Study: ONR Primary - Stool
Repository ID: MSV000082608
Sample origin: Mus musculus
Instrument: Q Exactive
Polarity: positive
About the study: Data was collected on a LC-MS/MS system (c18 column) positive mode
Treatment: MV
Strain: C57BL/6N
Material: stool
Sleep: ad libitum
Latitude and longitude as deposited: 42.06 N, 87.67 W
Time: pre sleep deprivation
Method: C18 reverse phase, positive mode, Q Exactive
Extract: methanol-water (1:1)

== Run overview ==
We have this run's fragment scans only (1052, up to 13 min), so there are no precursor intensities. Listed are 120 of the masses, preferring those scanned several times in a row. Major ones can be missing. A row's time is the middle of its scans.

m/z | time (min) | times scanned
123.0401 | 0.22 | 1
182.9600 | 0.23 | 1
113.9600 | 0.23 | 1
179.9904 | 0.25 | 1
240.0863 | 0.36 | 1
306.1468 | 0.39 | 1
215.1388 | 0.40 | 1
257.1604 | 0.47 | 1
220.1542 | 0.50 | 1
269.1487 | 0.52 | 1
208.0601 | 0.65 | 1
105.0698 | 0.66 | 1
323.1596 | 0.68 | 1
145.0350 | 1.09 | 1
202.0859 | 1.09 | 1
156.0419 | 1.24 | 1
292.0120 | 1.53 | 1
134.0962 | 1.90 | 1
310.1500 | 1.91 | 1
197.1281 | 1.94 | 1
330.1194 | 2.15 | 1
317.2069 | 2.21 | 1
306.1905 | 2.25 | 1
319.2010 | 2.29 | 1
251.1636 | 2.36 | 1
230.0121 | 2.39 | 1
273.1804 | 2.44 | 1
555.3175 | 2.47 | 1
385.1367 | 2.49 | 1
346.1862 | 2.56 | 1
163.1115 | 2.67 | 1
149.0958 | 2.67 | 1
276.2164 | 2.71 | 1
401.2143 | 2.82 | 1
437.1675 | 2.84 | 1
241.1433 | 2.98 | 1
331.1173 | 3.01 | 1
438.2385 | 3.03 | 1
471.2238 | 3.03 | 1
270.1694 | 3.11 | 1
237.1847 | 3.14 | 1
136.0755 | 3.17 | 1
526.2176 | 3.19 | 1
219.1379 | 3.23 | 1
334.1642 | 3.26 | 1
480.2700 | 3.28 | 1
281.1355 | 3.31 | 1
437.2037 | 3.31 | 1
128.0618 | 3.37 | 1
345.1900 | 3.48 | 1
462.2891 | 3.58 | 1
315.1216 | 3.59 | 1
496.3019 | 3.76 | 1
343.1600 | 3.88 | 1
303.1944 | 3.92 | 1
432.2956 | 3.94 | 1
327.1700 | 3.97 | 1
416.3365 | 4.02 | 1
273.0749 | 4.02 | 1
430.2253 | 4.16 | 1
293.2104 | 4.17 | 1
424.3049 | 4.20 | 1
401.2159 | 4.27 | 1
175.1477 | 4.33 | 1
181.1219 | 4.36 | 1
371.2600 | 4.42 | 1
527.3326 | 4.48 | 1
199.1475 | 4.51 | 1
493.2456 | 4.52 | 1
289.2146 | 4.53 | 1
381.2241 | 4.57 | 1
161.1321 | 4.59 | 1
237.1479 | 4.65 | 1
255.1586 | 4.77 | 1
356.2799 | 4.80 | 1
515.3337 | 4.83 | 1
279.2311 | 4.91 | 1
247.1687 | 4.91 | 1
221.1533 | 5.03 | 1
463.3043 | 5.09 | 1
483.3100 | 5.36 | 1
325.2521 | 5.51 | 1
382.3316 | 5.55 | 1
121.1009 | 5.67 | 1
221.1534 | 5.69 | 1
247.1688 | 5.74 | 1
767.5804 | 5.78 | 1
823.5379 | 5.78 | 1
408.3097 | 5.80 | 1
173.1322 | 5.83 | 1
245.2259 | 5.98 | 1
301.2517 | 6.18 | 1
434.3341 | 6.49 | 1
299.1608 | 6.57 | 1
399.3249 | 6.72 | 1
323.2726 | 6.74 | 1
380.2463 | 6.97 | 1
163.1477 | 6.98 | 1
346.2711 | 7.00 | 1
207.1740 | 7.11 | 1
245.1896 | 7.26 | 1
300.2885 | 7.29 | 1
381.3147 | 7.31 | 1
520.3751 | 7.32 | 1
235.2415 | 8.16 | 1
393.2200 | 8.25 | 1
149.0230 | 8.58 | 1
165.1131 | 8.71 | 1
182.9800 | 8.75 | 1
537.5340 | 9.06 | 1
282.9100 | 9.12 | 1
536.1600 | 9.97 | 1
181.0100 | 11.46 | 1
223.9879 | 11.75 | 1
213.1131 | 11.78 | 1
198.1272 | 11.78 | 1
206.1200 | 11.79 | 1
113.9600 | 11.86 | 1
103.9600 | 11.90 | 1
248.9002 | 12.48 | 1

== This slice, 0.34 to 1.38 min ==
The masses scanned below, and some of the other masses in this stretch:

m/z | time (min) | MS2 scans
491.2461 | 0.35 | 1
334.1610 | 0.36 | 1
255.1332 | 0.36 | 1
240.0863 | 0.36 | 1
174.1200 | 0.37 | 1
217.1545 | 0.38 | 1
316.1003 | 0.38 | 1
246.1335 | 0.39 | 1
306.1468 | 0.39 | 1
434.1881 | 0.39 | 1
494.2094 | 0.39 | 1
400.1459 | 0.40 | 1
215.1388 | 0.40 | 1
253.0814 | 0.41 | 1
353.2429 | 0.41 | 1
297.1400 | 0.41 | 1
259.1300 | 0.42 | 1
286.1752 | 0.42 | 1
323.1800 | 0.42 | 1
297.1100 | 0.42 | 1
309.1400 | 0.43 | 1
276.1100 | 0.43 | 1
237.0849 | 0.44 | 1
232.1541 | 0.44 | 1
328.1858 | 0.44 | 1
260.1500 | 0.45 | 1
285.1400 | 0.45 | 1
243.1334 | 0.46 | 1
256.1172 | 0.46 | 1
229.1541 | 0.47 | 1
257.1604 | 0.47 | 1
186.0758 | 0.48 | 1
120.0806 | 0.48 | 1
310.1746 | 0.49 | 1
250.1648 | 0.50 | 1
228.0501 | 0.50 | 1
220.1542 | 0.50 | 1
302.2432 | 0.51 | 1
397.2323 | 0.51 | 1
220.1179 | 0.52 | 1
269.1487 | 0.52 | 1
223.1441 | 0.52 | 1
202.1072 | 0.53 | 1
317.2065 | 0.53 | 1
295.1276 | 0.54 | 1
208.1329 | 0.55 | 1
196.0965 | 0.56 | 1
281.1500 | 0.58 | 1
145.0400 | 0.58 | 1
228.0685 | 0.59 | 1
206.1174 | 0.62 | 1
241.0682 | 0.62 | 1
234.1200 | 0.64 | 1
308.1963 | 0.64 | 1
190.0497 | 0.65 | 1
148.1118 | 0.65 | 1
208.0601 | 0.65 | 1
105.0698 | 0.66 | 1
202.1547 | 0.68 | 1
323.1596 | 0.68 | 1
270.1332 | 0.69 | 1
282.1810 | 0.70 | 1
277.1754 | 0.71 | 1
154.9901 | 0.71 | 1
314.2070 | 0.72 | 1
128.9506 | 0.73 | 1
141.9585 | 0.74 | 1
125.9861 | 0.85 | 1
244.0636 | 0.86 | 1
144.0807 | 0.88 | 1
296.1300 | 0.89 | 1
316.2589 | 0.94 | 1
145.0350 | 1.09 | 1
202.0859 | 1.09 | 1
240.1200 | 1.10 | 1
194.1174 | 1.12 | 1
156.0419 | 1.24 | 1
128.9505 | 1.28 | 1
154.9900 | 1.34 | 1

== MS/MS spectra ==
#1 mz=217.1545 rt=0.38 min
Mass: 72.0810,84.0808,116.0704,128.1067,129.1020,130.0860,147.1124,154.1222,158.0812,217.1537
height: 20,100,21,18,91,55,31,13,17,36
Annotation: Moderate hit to Lys-C4:0, CCCC(=O)NC(CCCCN)C(=O)O; C10H20N2O3 as [M+H]+. The formula is firmer than the structure. Ambiguous: C4:0 N-Acyl Lysine (CCCC(=O)NCCCCC(N)C(=O)O) fits too.
Peaks:
  m/z 72.0810 C4H10N+ (loss of C6H11NO3)
  m/z 84.0808 C5H10N+ (loss of C5H11NO3)
  m/z 116.0704 C5H10NO2+ (loss of C5H11NO)
  m/z 129.1020 C6H13N2O+ (loss of C4H8O2)
  m/z 130.0860 C6H12NO2+ (loss of C4H9NO)
  m/z 147.1124 C6H15N2O2+ (loss of C4H6O)
  m/z 154.1222 C9H16NO+ (loss of CH5NO2)
  m/z 217.1537 C10H21N2O3+ (precursor)

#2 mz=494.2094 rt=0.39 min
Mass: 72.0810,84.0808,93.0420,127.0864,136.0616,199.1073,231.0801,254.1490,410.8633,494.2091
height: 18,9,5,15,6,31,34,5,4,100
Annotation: Small ions: 136.0616 C5H6N5+, 127.0864 C6H11N2O+, 84.0808 C5H10N+, 72.0810 C4H10N+. Possible markers: 136.0616 (protonated adenine), 84.0808 (lysine or pipecolate immonium). Ranked ion formulas (unconfirmed): C27H32N3O4S+ 0.46. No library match.

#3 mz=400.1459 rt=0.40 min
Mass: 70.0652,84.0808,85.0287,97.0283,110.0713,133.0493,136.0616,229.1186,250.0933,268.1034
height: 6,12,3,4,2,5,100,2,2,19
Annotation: Likely formula C15H21N5O8 ([M+H]+, ion C15H22N5O8+). (p = 0.97). Likely class: Purine nucleosides.
Peaks:
  m/z 70.0652 C4H8N+
  m/z 84.0808 C5H10N+
  m/z 97.0283 C5H5O2+
  m/z 133.0493 C5H9O4+
  m/z 136.0616 C5H6N5+
  m/z 268.1034 C10H14N5O4+ (loss of C5H8O4)
Possible structures for C15H21N5O8 [M+H]+ (probability):
  17% Nc1ncnc2c1ncn2C1OC(COC2OC(CO)C(O)C2O)C(O)C1O
  12% Nc1ncnc2c1ncn2C1OC(CO)C(O)C1OC1OC(CO)C(O)C1O
  12% OCC1OC(Nc2ncnc3c2ncn3C2OC(CO)C(O)C2O)C(O)C1O
  5% Nc1ncnc2c1ncn2C1OC(CO)C(OC2OC(CO)C(O)C2O)C1O
  3% N=c1c2ncn(C3OC(CO)C(O)C3O)c2ncn1C1OC(CO)C(O)C1O
  51% not listed

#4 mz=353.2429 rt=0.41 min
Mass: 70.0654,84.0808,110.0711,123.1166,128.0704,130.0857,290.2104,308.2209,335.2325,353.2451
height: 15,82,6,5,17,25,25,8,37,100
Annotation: Composition C19H33N2O4+; not identified further. (p = 0.99). Likely class: Carboxylic acids and derivatives.
Peaks:
  m/z 70.0654 C4H8N+
  m/z 84.0808 C5H10N+
  m/z 123.1166 C9H15+
  m/z 128.0704 C6H10NO2+
  m/z 130.0857 C6H12NO2+
  m/z 290.2104 C18H28NO2+ (loss of CH5NO2)
  m/z 308.2209 C18H30NO3+ (loss of CH3NO)
  m/z 335.2325 C19H31N2O3+ (loss of H2O)
  m/z 353.2451 C19H33N2O4+ (precursor)
Possible structures for C19H32N2O4 [M+H]+ (probability):
  35% CC(C)CC(=NCCCCC(N)C(=O)O)C1=C(O)CC(C)(C)CC1=O
  65% not listed

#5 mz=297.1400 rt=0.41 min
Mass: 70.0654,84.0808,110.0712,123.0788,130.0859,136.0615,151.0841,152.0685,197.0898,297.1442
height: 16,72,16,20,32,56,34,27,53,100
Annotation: Small ions: 136.0615 C5H6N5+, 130.0859 C6H12NO2+, 84.0808 C5H10N+, 70.0654 C4H8N+. Possible markers: 136.0615 (protonated adenine), 84.0808 (lysine or pipecolate immonium), 70.0654 (proline immonium). No confident formula. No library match.

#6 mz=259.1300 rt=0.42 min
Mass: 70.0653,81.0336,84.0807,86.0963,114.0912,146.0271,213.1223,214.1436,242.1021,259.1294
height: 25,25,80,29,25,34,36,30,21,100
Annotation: Small ions: 114.0912 C6H12NO+, 86.0963 C5H12N+, 84.0807 C5H10N+, 81.0336 C5H5O+, 70.0653 C4H8N+. Possible markers: 86.0963 (leucine or isoleucine immonium), 84.0807 (lysine or pipecolate immonium), 70.0653 (proline immonium). No confident formula. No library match.

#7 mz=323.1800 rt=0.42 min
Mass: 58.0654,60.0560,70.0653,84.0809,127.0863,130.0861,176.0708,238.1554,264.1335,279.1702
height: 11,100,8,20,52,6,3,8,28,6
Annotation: Ion formula probably C14H23N6O3+. (p = 0.58).
Peaks:
  m/z 58.0654 C3H8N+
  m/z 70.0653 C4H8N+
  m/z 84.0809 C5H10N+
  m/z 127.0863 C6H11N2O+ (loss of C8H12N4O2)
  m/z 130.0861 C6H12NO2+ (loss of C8H11N5O)
  m/z 238.1554 C12H20N3O2+ (loss of C2H3N3O)
  m/z 264.1335 C13H18N3O3+ (loss of CH5N3)

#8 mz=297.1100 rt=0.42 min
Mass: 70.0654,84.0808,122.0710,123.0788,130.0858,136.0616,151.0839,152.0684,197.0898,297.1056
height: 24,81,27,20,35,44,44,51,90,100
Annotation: Small ions: 136.0616 C5H6N5+, 122.0710 C6H8N3+, 84.0808 C5H10N+, 70.0654 C4H8N+. Possible markers: 136.0616 (protonated adenine), 84.0808 (lysine or pipecolate immonium), 70.0654 (proline immonium). No confident formula. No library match.

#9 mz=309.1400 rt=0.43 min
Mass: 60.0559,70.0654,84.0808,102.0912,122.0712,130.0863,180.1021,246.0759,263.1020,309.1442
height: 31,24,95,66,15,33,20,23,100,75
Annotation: Small ions: 130.0863 C6H12NO2+, 102.0912 C5H12NO+, 84.0808 C5H10N+, 70.0654 C4H8N+. Possible markers: 84.0808 (lysine or pipecolate immonium), 70.0654 (proline immonium). No confident formula. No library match.

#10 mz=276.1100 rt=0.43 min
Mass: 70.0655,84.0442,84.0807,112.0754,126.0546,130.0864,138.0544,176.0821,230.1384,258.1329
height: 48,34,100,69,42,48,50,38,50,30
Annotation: Small ions: 130.0864 C6H12NO2+, 126.0546 C6H8NO2+, 84.0807 C5H10N+, 84.0442 C4H6NO+, 70.0655 C4H8N+. Possible markers: 84.0807 (lysine or pipecolate immonium), 84.0442 (glutamate or glutamine fragment), 70.0655 (proline immonium). No confident formula. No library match.

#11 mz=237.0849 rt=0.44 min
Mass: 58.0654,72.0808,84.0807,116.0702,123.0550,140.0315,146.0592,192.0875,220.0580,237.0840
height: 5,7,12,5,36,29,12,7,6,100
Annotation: Ion formula probably C9H14N2NaO4+. (p = 0.74).
Peaks:
  m/z 58.0654 C3H8N+ (loss of C6H6NNaO4)
  m/z 72.0808 C4H10N+ (loss of C5H4NNaO4)
  m/z 84.0807 C5H10N+ (loss of C4H4NNaO4)
  m/z 116.0702 C5H10NO2+ (loss of C4H4NNaO2)
  m/z 123.0550 C6H7N2O+ (loss of C3H7NaO3)
  m/z 140.0315 C4H7NNaO3+ (loss of C5H7NO)
  m/z 146.0592 C9H8NO+
  m/z 220.0580 C9H11NNaO4+ (loss of NH3)
  m/z 237.0840 C9H14N2NaO4+ (precursor)

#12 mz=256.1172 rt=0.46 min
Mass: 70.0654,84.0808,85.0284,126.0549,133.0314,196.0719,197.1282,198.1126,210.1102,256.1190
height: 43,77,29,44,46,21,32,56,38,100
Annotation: Likely formula C12H17NO5 ([M+H]+, ion C12H18NO5+). (p = 0.72).
Peaks:
  m/z 70.0654 C4H8N+ (loss of C8H10O5)
  m/z 84.0808 C5H10N+ (loss of C7H8O5)
  m/z 85.0284 C4H5O2+ (loss of C8H13NO3)
  m/z 126.0549 C6H8NO2+ (loss of C6H10O3)
  m/z 196.0719 C10H12O4+•
  m/z 198.1126 C10H16NO3+ (loss of C2H2O2)
  m/z 256.1190 C12H18NO5+ (precursor)

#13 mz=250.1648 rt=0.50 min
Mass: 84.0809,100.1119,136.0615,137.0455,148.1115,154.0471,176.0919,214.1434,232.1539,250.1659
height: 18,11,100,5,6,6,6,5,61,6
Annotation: Ion formula probably C11H24NO5+.

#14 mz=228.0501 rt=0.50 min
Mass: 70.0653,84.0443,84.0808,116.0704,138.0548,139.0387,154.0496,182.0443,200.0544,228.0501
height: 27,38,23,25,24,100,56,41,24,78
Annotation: Ion formula probably C9H10NO6+. (p = 0.76).
Peaks:
  m/z 84.0443 C4H6NO+ (loss of C5H4O5)
  m/z 138.0548 C7H8NO2+ (loss of C2H2O4)
  m/z 139.0387 C7H7O3+ (loss of C2H3NO3)
  m/z 154.0496 C7H8NO3+ (loss of C2H2O3)
  m/z 182.0443 C8H8NO4+ (loss of CH2O2)
  m/z 200.0544 C8H10NO5+ (loss of CO)
  m/z 228.0501 C9H10NO6+ (precursor)

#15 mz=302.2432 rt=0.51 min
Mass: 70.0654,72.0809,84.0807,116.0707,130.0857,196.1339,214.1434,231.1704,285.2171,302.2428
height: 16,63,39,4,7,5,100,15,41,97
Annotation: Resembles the [M+H]+ spectrum of 3-hydroxybutyroyl spermidine (CC(O)CC(=O)NCCCCNCCCN, m/z 232.2020); the precursor differs by +C4H6O. That gives C15H31N3O3 ([M+H]+). The scaffold is a hypothesis.
Peaks:
  m/z 72.0809 C4H10N+
  m/z 84.0807 C5H10N+
  m/z 116.0707 C5H10NO2+ (loss of C10H22N2O)
  m/z 214.1434 C11H20NO3+ (loss of C4H12N2)
  m/z 231.1704 C11H23N2O3+ (loss of C4H9N)
  m/z 285.2171 C15H29N2O3+ (loss of NH3)
  m/z 302.2428 C15H32N3O3+ (precursor)

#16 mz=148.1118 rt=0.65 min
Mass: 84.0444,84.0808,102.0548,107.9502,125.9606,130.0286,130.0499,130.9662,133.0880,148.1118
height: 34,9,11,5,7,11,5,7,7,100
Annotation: Composition C10H14N+; not identified further. Possibly formed in the source.

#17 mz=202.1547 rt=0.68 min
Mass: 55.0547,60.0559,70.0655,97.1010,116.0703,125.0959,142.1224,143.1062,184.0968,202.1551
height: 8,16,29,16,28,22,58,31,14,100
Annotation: Likely formula C9H19N3O2 ([M+H]+, ion C9H20N3O2+). (p = 0.97).
Peaks:
  m/z 55.0547 C4H7+ (loss of C5H13N3O2)
  m/z 70.0655 C4H8N+ (loss of C5H12N2O2)
  m/z 97.1010 C7H13+ (loss of C2H7N3O2)
  m/z 116.0703 C5H10NO2+ (loss of C4H10N2)
  m/z 125.0959 C8H13O+ (loss of CH7N3O)
  m/z 142.1224 C8H16NO+ (loss of CH4N2O)
  m/z 143.1062 C8H15O2+ (loss of CH5N3)
  m/z 202.1551 C9H20N3O2+ (precursor)
Possible structures for C9H19N3O2 [M+H]+ (probability):
  18% 5-(diaminomethylideneamino)-2-propylpentanoic acid, CCCC(CCCN=C(N)N)C(=O)O
  5% 5-(diaminomethylideneamino)-2-propan-2-ylpentanoic acid, CC(C)C(CCCN=C(N)N)C(=O)O
  3% 2-(4-hydroxy-6-methyl-5-oxoheptyl)guanidine, CC(C)C(=O)C(O)CCCN=C(N)N
  3% 8-(diaminomethylideneamino)octanoic acid, NC(N)=NCCCCCCCC(=O)O
  71% not listed

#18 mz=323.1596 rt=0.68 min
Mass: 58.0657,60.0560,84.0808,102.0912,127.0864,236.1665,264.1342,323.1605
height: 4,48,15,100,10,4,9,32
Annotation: Small ions: 127.0864 C6H11N2O+, 102.0912 C5H12NO+, 84.0808 C5H10N+. Possible markers: 84.0808 (lysine or pipecolate immonium). No confident formula. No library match.

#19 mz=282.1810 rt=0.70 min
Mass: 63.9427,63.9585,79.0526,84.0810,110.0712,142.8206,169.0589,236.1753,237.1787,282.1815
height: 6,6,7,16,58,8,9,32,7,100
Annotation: [M+H]+ of C14H23N3O3; a weak lead is 3-(1H-imidazol-5-yl)-2-(octanoylamino)propanoic acid, CCCCCCCC(=O)NC(Cc1cnc[nH]1)C(=O)O or something close to it. (p = 0.61).
Peaks:
  m/z 84.0810 C5H10N+ (loss of C9H14N2O3)
  m/z 110.0712 C5H8N3+ (loss of C9H16O3)
  m/z 236.1753 C13H22N3O+ (loss of CH2O2)
  m/z 282.1815 C14H24N3O3+ (precursor)
Possible structures for C14H23N3O3 [M+H]+ (probability):
  27% 3-(1H-imidazol-5-yl)-2-(octanoylamino)propanoic acid, CCCCCCCC(=O)NC(Cc1cnc[nH]1)C(=O)O
  4% CC(C)C(C(=O)NC(Cc1cnc[nH]1)C(=O)O)C(C)C (in silico)
  69% not listed

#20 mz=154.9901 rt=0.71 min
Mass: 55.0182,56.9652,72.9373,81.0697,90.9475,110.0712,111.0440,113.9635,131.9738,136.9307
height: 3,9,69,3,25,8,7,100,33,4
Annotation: Reads as inorganic or metal-containing ion. (p = 0.80)

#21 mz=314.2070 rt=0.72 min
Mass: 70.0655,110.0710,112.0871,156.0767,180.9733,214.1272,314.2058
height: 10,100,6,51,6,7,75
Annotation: Likely formula C15H27N3O4 ([M+H]+, ion C15H28N3O4+). A better scan would help confirm this. (p = 0.74).
Peaks:
  m/z 70.0655 C4H8N+
  m/z 110.0710 C5H8N3+
  m/z 112.0871 C5H10N3+
  m/z 156.0767 C6H10N3O2+ (loss of C9H18O2)
  m/z 314.2058 C15H28N3O4+ (precursor)

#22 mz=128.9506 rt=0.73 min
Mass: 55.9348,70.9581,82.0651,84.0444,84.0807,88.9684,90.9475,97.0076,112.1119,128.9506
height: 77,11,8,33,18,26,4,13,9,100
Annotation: Reads as inorganic or metal-containing ion. (p = 0.80)

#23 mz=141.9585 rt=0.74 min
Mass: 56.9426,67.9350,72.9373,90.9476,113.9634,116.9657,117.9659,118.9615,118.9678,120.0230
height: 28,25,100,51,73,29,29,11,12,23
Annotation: Reads as inorganic or metal-containing ion. (p = 0.80)

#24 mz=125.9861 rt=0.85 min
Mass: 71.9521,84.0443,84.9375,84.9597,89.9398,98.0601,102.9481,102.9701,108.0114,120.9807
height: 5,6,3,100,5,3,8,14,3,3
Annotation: Reads as inorganic or metal-containing ion. (p = 0.80)

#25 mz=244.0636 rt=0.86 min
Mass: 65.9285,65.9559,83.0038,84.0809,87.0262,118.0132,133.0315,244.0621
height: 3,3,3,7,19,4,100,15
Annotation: Ion formula probably C10H14NO4S+. A better scan would help confirm this. (p = 0.85).
Peaks:
  m/z 84.0809 C5H10N+ (loss of C5H4O4S)
  m/z 87.0262 C4H7S+ (loss of C6H7NO4)
  m/z 133.0315 C5H9O2S+ (loss of C5H5NO2)
  m/z 244.0621 C10H14NO4S+ (precursor)

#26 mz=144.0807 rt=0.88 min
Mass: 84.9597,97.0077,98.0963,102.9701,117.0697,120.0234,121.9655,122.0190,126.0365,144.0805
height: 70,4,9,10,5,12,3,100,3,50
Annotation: Ion formula probably C10H10N+. The call may need more than this one scan. Much of the strong signal is not assigned to this ion.

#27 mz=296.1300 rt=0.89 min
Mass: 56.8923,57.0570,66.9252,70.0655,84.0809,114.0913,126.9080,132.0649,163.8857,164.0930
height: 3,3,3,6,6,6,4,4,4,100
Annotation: Small ions: 164.0930 C7H10N5+, 114.0913 C6H12NO+, 84.0809 C5H10N+, 70.0655 C4H8N+. No confident formula. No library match.

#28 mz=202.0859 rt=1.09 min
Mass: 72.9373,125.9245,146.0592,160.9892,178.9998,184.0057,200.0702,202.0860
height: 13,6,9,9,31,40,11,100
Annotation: Ion formula probably C12H12NO2+. A better scan would help confirm this.

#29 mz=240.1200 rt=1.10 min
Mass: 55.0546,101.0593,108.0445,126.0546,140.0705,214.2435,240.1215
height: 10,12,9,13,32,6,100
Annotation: Likely formula C12H17NO4 ([M+H]+, ion C12H18NO4+). (p = 0.72).
Peaks:
  m/z 55.0546 C4H7+ (loss of C8H11NO4)
  m/z 101.0593 C5H9O2+ (loss of C7H9NO2)
  m/z 108.0445 C6H6NO+ (loss of C6H12O3)
  m/z 126.0546 C6H8NO2+ (loss of C6H10O2)
  m/z 140.0705 C7H10NO2+ (loss of C5H8O2)
  m/z 240.1215 C12H18NO4+ (precursor)

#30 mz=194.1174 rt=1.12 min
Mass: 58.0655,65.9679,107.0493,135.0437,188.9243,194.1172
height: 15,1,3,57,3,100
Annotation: Likely formula C11H16NO2 ([M]+, ion C11H16NO2+). (p = 0.88).
Peaks:
  m/z 58.0655 C3H8N+ (loss of C8H8O2)
  m/z 107.0493 C7H7O+ (loss of C4H9NO)
  m/z 135.0437 C8H7O2+ (loss of C3H9N)
  m/z 194.1172 C11H16NO2+ (precursor)
Possible structures for C11H16NO2 [M]+ (probability):
  50% (4-carboxyphenyl)methyl-trimethylazanium, C[N+](C)(C)Cc1ccc(C(=O)O)cc1
  6% (3-carboxyphenyl)methyl-trimethylazanium, C[N+](C)(C)Cc1cccc(C(=O)O)c1
  44% not listed

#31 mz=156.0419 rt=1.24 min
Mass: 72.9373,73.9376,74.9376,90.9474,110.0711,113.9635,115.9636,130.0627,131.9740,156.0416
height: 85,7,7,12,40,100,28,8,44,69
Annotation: No confident formula. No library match.

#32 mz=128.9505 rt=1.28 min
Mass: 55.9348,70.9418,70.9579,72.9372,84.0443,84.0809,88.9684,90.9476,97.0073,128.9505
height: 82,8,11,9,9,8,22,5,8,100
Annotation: Reads as inorganic or metal-containing ion. (p = 0.80)

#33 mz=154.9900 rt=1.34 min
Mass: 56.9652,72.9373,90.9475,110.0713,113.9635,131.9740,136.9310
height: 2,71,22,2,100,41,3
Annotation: Reads as inorganic or metal-containing ion. (p = 0.80)

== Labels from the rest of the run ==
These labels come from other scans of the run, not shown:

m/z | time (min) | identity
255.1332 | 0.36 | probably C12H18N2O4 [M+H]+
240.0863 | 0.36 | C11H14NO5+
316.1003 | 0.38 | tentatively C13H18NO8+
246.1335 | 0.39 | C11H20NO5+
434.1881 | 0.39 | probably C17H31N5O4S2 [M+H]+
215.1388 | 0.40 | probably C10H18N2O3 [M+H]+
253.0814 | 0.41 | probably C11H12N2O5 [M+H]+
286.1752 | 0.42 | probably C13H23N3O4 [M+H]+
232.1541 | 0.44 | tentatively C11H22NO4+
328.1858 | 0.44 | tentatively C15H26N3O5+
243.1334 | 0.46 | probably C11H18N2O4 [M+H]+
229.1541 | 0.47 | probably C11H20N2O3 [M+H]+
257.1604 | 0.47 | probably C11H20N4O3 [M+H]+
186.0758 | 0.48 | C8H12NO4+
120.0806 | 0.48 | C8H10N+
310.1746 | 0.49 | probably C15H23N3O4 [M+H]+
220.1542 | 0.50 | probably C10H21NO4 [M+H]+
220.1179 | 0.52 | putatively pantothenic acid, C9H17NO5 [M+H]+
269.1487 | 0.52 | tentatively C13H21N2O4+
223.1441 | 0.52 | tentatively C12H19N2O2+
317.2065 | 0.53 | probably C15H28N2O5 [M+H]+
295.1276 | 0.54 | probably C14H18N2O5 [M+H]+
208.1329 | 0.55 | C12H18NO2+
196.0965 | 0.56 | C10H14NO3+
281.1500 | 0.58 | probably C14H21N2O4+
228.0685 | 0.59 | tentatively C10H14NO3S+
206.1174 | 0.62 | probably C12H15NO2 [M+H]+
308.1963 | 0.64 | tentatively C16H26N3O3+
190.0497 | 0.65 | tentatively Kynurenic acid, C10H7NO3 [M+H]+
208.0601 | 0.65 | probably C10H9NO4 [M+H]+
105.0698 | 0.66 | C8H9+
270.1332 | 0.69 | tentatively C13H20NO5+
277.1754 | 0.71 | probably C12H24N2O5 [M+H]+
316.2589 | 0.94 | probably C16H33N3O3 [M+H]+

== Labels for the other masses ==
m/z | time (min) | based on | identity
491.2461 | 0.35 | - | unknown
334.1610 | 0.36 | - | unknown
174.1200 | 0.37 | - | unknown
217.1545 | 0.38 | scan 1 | tentatively Lys-C4:0 or an isomer, C10H20N2O3 [M+H]+
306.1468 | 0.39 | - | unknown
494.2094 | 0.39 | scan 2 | unknown
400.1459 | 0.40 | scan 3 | probably C15H21N5O8 [M+H]+
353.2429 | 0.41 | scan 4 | C19H33N2O4+
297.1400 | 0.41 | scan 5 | unknown
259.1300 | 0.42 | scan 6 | unknown
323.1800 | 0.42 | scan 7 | tentatively C14H23N6O3+
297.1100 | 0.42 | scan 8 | unknown
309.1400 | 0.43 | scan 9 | unknown
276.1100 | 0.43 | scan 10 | unknown
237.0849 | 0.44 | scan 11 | tentatively C9H14N2NaO4+
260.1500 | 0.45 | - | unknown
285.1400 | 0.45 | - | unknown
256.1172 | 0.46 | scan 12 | probably C12H17NO5 [M+H]+
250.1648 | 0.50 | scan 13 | tentatively C11H24NO5+
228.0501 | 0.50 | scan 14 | tentatively C9H10NO6+
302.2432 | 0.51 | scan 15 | probably C15H31N3O3 [M+H]+
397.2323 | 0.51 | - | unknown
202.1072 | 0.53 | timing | probably [M+H-H2O]+ of the molecule that gives 220.1179 (putatively pantothenic acid)
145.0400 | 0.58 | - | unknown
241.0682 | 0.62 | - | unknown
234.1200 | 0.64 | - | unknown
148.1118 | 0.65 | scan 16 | probably C10H14N+
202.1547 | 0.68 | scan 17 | probably C9H19N3O2 [M+H]+
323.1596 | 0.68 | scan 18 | unknown
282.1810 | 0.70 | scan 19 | tentatively 3-(1H-imidazol-5-yl)-2-(octanoylamino)propanoic acid or an isomer, C14H23N3O3 [M+H]+
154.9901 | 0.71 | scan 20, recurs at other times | probably an inorganic or metal-containing ion (perhaps background, or a peak's tail)
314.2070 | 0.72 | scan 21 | probably C15H27N3O4 [M+H]+
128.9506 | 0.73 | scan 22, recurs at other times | probably an inorganic or metal-containing ion (perhaps background, or a peak's tail)
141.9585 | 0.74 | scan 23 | probably an inorganic or metal-containing ion
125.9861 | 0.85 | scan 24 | probably an inorganic or metal-containing ion
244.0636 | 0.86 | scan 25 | tentatively C10H14NO4S+
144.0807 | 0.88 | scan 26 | tentatively C10H10N+ (the spectrum may be mixed)
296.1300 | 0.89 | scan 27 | unknown
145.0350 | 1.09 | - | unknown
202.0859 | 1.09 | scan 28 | tentatively C12H12NO2+
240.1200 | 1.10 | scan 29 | probably C12H17NO4 [M+H]+
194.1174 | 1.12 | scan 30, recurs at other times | probably C11H16NO2 [M]+ (perhaps background, or a peak's tail)
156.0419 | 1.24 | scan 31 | unknown
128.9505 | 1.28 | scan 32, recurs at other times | probably an inorganic or metal-containing ion (perhaps background, or a peak's tail)
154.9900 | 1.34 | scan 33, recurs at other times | probably an inorganic or metal-containing ion (perhaps background, or a peak's tail)

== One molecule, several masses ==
- At 0.52 min, 2 masses probably come from one molecule, putatively pantothenic acid (C9H17NO5): 220.1179 [M+H]+ and 202.1072 [M+H-H2O]+.